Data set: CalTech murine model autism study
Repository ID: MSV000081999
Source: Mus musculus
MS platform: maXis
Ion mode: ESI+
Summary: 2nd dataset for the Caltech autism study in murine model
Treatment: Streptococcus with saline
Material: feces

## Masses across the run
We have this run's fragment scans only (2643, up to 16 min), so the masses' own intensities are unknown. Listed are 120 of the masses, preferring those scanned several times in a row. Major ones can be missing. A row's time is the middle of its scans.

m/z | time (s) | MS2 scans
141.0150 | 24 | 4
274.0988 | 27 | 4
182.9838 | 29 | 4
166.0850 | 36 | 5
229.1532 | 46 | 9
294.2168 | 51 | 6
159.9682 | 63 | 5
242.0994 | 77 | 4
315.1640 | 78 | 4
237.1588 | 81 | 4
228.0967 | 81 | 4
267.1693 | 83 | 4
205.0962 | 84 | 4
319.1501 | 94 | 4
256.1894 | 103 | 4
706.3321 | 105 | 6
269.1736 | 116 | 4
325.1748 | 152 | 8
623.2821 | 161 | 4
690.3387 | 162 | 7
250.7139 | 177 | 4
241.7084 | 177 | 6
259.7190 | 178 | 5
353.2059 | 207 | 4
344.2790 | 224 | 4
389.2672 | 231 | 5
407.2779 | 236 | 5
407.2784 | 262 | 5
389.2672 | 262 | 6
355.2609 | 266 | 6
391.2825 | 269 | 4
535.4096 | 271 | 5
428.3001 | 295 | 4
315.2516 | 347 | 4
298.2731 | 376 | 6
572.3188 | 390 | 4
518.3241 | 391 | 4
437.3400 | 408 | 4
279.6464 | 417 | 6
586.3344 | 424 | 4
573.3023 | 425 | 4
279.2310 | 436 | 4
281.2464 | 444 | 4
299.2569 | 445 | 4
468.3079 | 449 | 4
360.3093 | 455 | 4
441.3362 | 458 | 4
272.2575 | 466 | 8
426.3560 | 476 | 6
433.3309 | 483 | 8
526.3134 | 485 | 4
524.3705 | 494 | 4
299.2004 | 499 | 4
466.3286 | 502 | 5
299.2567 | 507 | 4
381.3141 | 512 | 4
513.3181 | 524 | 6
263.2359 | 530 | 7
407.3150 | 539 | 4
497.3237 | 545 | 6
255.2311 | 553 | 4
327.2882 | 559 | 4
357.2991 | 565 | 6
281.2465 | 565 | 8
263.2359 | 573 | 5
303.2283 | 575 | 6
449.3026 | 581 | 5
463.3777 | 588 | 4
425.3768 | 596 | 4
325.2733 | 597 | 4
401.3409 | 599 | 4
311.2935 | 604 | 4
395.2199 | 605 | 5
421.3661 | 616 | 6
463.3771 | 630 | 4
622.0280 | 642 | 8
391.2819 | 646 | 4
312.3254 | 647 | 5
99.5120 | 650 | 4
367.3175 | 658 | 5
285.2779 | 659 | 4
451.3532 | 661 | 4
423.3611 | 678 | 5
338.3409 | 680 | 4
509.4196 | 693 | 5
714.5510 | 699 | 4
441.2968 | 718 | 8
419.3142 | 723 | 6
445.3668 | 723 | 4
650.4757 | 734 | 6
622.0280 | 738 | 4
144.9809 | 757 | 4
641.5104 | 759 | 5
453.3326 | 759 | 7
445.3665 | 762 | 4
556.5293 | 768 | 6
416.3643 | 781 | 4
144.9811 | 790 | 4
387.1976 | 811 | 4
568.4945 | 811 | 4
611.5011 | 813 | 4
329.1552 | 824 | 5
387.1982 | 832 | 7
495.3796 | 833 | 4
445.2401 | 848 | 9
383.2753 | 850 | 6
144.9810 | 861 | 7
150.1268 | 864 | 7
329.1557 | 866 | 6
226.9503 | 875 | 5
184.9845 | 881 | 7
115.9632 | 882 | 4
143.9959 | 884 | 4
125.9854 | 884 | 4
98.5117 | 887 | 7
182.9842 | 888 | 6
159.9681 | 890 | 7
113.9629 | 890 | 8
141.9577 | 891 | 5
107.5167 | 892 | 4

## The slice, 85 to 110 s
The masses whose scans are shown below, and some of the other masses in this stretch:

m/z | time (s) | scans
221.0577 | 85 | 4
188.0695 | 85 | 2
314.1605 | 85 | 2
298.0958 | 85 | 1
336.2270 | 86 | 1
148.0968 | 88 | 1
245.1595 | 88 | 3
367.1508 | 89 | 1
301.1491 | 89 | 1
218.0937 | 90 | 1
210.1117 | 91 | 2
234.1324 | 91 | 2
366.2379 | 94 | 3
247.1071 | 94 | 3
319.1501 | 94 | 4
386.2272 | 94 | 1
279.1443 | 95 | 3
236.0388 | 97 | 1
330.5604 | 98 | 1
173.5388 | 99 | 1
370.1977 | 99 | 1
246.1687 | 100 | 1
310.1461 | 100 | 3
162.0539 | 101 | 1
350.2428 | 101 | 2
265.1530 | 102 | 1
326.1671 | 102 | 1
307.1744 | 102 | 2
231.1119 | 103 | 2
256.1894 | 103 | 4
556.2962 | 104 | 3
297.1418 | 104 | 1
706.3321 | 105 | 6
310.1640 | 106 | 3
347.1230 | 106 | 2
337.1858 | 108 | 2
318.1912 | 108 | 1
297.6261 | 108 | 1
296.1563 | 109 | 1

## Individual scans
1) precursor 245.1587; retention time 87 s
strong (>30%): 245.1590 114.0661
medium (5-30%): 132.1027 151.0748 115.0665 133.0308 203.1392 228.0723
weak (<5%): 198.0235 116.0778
Tentative composition C10H21N4O3+. This scan alone may not settle the call. Estimated probability 0.81.
Fragment ions:
m/z 114.0661 C4H8N3O+
m/z 203.1392 C9H19N2O3+ loss of CH2N2
m/z 245.1590 precursor

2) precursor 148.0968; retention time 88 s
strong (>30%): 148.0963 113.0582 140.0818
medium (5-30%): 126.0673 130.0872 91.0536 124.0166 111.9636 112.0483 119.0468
Losses from the precursor: H2O to 130.0872.

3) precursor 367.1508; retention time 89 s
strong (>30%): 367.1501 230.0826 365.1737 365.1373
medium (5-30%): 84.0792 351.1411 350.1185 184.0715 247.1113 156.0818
Not annotated.

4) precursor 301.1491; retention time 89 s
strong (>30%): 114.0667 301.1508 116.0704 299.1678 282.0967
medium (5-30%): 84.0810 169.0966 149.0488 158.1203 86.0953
Small ions: 116.0704 C5H10NO2+, 86.0953 C5H12N+, 84.0810 C5H10N+.

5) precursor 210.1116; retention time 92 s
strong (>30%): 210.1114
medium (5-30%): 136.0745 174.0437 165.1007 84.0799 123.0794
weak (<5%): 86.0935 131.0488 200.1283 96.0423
C11H16NO3+; most likely C11H15NO3 as [M+H]+. No structure assigned.

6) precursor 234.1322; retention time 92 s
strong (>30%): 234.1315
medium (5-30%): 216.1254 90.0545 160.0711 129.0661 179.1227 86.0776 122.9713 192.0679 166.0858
Tentative composition C10H20NO5+. This scan alone may not settle the call.

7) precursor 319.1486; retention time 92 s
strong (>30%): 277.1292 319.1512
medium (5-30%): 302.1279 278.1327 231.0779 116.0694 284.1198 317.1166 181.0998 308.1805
Tentative composition C14H19N6O3+. This scan alone may not settle the call. Estimated probability 0.73.
Fragment ions:
m/z 116.0694 C5H10NO2+
m/z 277.1292 C13H17N4O3+ loss of CH2N2
m/z 319.1512 precursor

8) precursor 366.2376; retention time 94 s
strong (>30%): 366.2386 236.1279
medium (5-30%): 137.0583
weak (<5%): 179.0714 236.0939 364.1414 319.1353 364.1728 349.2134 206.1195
Tentative composition C19H32N3O4+. Estimated probability 0.82.
Fragment ions:
m/z 137.0583 C8H9O2+
m/z 179.0714 C13H9N+•
m/z 236.1279 C13H18NO3+
m/z 366.2386 precursor

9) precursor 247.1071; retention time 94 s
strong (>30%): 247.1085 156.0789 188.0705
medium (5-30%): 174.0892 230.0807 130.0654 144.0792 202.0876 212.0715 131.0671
Losses from the precursor: NH3 to 230.0807. Small ions: 144.0792 C10H10N+, 130.0654 C9H8N+.

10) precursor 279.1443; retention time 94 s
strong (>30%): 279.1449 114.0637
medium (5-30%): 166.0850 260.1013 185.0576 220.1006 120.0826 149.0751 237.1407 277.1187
Tentative composition C13H19N4O3+. This scan alone may not settle the call.

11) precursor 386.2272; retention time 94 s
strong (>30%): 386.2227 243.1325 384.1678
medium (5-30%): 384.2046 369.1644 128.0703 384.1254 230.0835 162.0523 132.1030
Small ions: 128.0703 C6H10NO2+.

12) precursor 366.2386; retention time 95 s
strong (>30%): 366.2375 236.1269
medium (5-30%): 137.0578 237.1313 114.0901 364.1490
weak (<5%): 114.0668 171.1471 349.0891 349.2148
C19H32N3O4+; most likely C19H31N3O4 as [M+H]+. No structure assigned. This scan alone may not settle the call. Estimated probability 0.79.
Fragment ions:
m/z 114.0901 C6H12NO+
m/z 137.0578 C6H7N3O+•
m/z 236.1269 C13H18NO3+
m/z 366.2375 precursor
Candidates for C19H31N3O4 [M+H]+, with the chance of each:
COc1cc(CCC(=O)NCCCNCCCCNC(C)=O)ccc1O (in silico) (14%)
not listed (86%)

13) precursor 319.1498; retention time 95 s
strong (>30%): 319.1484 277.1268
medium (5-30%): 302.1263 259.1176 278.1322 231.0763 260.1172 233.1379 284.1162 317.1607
Tentative composition C14H19N6O3+. Estimated probability 0.77.
Fragment ions:
m/z 231.0763 C12H11N2O3+ loss of C2H8N4
m/z 233.1379 C12H17N4O+ loss of C2H2N2O2
m/z 259.1176 C13H15N4O2+ loss of CH4N2O
m/z 277.1268 C13H17N4O3+ loss of CH2N2
m/z 319.1484 precursor

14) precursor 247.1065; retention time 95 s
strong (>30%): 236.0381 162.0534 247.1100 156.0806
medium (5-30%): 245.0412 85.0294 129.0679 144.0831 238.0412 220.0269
Small ions: 156.0806 C11H10N+.

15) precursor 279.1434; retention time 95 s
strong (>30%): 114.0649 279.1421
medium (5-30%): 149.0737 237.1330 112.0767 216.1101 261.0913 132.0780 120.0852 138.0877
Tentative composition C13H19N4O3+. This scan alone may not settle the call. Estimated probability 0.52.
Fragment ions:
m/z 114.0649 C4H8N3O+
m/z 237.1330 C11H17N4O2+ loss of C2H2O
m/z 279.1421 precursor

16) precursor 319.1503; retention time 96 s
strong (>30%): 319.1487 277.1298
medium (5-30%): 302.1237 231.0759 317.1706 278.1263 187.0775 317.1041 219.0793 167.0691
Tentative composition C14H19N6O3+. This scan alone may not settle the call. Estimated probability 0.75.
Fragment ions:
m/z 167.0691 C9H11O3+
m/z 231.0759 C12H11N2O3+ loss of C2H8N4
m/z 277.1298 C13H17N4O3+ loss of CH2N2
m/z 302.1237 C14H16N5O3+ loss of NH3
m/z 319.1487 precursor

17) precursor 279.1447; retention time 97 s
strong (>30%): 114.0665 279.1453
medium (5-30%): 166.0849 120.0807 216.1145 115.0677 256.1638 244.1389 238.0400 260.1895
Tentative composition C13H19N4O3+. This scan alone may not settle the call. Estimated probability 0.67.
Fragment ions:
m/z 114.0665 C4H8N3O+
m/z 120.0807 C8H10N+
m/z 166.0849 C9H12NO2+
m/z 279.1453 precursor

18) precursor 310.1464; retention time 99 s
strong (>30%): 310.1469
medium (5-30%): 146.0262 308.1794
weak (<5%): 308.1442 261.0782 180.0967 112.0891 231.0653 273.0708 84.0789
C16H24NO3S+; most likely C16H23NO3S as [M+H]+. No structure assigned. This scan alone may not settle the call. Estimated probability 0.91.
Fragment ions:
m/z 146.0262 C5H8NO2S+
m/z 180.0967 C11H16S+•
m/z 310.1469 precursor
Candidates for C16H23NO3S [M+H]+, with the chance of each:
CCC(C)(C)c1ccc(OCC2NC(C(=O)O)CS2)cc1 (15%)
Cc1ccc(C(C)(C)C)c(OCC2NC(C(=O)O)CS2)c1 (4%)
not listed (81%)

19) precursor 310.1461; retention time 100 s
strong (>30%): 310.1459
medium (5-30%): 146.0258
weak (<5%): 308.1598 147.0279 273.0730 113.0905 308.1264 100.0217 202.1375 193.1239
C16H24NO3S+; most likely C16H23NO3S as [M+H]+. No structure assigned. This scan alone may not settle the call. Estimated probability 0.90.
Fragment ions:
m/z 100.0217 C4H6NS+
m/z 146.0258 C5H8NO2S+
m/z 310.1459 precursor
Candidates for C16H23NO3S [M+H]+, with the chance of each:
CCC(C)(C)c1ccc(OCC2NC(C(=O)O)CS2)cc1 (13%)
Cc1ccc(C(C)(C)C)c(OCC2NC(C(=O)O)CS2)c1 (3%)
not listed (84%)

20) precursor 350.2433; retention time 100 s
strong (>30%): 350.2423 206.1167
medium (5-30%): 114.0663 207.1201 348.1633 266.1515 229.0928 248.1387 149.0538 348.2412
Ranked ion formulas (unconfirmed): C19H32N3O3+, score 0.13.

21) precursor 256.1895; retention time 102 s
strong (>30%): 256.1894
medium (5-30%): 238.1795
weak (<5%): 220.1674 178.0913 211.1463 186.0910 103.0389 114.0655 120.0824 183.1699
Tentative composition C14H26NO3+.

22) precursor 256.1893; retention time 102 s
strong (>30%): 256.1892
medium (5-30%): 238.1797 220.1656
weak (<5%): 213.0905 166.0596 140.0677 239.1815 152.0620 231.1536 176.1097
Tentative composition C14H26NO3+.

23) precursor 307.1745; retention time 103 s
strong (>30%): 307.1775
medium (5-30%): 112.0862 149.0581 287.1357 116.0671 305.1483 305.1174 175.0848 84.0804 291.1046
Small ions: 112.0862 C5H10N3+, 84.0804 C5H10N+.

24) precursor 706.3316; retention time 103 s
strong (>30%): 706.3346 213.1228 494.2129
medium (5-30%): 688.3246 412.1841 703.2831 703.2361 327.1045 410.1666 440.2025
Ranked ion formulas (unconfirmed): C41H49NNaO8+, score 0.27.

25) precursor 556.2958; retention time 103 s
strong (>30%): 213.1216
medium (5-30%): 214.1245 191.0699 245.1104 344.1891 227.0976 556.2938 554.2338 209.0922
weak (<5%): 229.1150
C25H42N5O9+; most likely C25H41N5O9 as [M+H]+. No structure assigned. This scan alone may not settle the call. Estimated probability 0.92.
Fragment ions:
m/z 191.0699 C11H11O3+
m/z 209.0922 C10H13N2O3+
m/z 213.1216 C10H17N2O3+
m/z 227.0976 C5H15N4O6+
m/z 556.2938 precursor
Candidates for C25H41N5O9 [M+H]+, with the chance of each:
CC(=O)NC(C(=O)NC(C(=O)NC(C(=O)N1CCCC1C(=O)N1CCCC1C(=O)O)C(C)C)C(C)O)C(C)O (in silico) (19%)
not listed (81%)

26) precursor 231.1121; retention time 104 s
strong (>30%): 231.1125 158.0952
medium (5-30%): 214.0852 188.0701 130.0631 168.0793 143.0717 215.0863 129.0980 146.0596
Likely Tetrahydroharman-3-carboxylic acid, CC1NC(C(=O)O)Cc2c1[nH]c1ccccc21 (C13H14N2O2, [M+H]+). Estimated probability 0.80. Class: Harmala alkaloids. This scan alone may not settle the call.
Fragment ions:
m/z 143.0717 C10H9N+•
m/z 146.0596 C9H8NO+ loss of C4H7NO
m/z 158.0952 C11H12N+ loss of C2H3NO2
m/z 168.0793 C12H10N+ loss of CH5NO2
m/z 188.0701 C11H10NO2+ loss of C2H5N
m/z 214.0852 C13H12NO2+ loss of NH3
m/z 231.1125 precursor
Candidates for C13H14N2O2 [M+H]+, with the chance of each:
Tetrahydroharman-3-carboxylic acid, CC1NC(C(=O)O)Cc2c1[nH]c1ccccc21 (80%)
not listed (20%)

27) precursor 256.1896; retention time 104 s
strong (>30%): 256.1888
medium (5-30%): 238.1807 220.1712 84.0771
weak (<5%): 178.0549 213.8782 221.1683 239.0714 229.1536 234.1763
Tentative composition C14H26NO3+.

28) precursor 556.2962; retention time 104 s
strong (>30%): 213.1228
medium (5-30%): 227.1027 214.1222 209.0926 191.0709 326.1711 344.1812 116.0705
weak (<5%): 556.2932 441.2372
C25H42N5O9+; most likely C25H41N5O9 as [M+H]+. No structure assigned. Estimated probability 0.93.
Fragment ions:
m/z 116.0705 C5H10NO2+
m/z 213.1228 C10H17N2O3+
m/z 214.1222 C14H16NO+
m/z 227.1027 C10H15N2O4+
m/z 556.2932 precursor
Candidates for C25H41N5O9 [M+H]+, with the chance of each:
CC(=O)NC(C(=O)NC(C(=O)NC(C(=O)N1CCCC1C(=O)N1CCCC1C(=O)O)C(C)C)C(C)O)C(C)O (in silico) (21%)
not listed (79%)

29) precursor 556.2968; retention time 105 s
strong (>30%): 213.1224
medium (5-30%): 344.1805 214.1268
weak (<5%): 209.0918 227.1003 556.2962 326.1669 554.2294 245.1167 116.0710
C25H42N5O9+; most likely C25H41N5O9 as [M+H]+. No structure assigned. Estimated probability 0.95.
Fragment ions:
m/z 209.0918 C10H13N2O3+
m/z 213.1224 C10H17N2O3+
m/z 344.1805 C15H26N3O6+
m/z 556.2962 precursor
Candidates for C25H41N5O9 [M+H]+, with the chance of each:
CC(=O)NC(C(=O)NC(C(=O)NC(C(=O)N1CCCC1C(=O)N1CCCC1C(=O)O)C(C)C)C(C)O)C(C)O (in silico) (21%)
not listed (79%)

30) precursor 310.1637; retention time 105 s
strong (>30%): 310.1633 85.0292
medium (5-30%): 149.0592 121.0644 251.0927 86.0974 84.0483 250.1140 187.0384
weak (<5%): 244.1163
Tentative composition C16H24NO5+.

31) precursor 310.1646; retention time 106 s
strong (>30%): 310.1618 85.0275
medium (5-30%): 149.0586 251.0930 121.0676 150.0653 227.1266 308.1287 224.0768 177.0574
Tentative composition C16H24NO5+.

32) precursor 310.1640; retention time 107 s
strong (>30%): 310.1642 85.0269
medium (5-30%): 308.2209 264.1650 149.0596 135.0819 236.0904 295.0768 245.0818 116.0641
Tentative composition C16H24NO5+. This scan alone may not settle the call.

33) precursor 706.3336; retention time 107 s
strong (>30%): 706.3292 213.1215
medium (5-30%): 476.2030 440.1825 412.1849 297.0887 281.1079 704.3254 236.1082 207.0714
Unknown.

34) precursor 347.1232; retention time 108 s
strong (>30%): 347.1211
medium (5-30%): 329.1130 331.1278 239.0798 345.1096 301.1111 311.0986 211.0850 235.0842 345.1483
Tentative composition C17H19N2O6+.

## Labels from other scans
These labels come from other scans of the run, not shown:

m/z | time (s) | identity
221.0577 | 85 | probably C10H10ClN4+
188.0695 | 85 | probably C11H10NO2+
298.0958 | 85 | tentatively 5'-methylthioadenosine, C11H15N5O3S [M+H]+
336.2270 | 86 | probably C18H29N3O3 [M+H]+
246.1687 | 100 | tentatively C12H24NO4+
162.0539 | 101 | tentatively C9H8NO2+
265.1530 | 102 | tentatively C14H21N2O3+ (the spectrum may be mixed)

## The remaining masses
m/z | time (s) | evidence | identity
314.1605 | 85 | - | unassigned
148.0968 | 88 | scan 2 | unassigned
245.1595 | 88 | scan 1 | tentatively C10H21N4O3+
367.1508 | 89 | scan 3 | unassigned
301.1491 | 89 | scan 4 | unassigned
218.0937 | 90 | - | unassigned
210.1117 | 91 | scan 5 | probably C11H15NO3 [M+H]+
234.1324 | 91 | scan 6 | tentatively C10H20NO5+
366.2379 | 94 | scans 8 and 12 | probably C19H31N3O4 [M+H]+
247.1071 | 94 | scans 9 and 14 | unassigned
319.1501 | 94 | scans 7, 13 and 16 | tentatively C14H19N6O3+
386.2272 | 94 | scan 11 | unassigned
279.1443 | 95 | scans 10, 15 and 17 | tentatively C13H19N4O3+
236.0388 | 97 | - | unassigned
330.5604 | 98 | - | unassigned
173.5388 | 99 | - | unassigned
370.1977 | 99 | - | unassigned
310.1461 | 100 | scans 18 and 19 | probably C16H23NO3S [M+H]+
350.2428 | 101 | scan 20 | unassigned
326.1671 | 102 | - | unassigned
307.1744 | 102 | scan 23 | unassigned
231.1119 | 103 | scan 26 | likely Tetrahydroharman-3-carboxylic acid, C13H14N2O2 [M+H]+
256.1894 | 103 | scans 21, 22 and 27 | tentatively C14H26NO3+
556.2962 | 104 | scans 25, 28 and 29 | probably C25H41N5O9 [M+H]+
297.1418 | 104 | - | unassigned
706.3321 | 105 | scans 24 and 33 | unassigned
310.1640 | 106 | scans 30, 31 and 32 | tentatively C16H24NO5+
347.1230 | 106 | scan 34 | tentatively C17H19N2O6+
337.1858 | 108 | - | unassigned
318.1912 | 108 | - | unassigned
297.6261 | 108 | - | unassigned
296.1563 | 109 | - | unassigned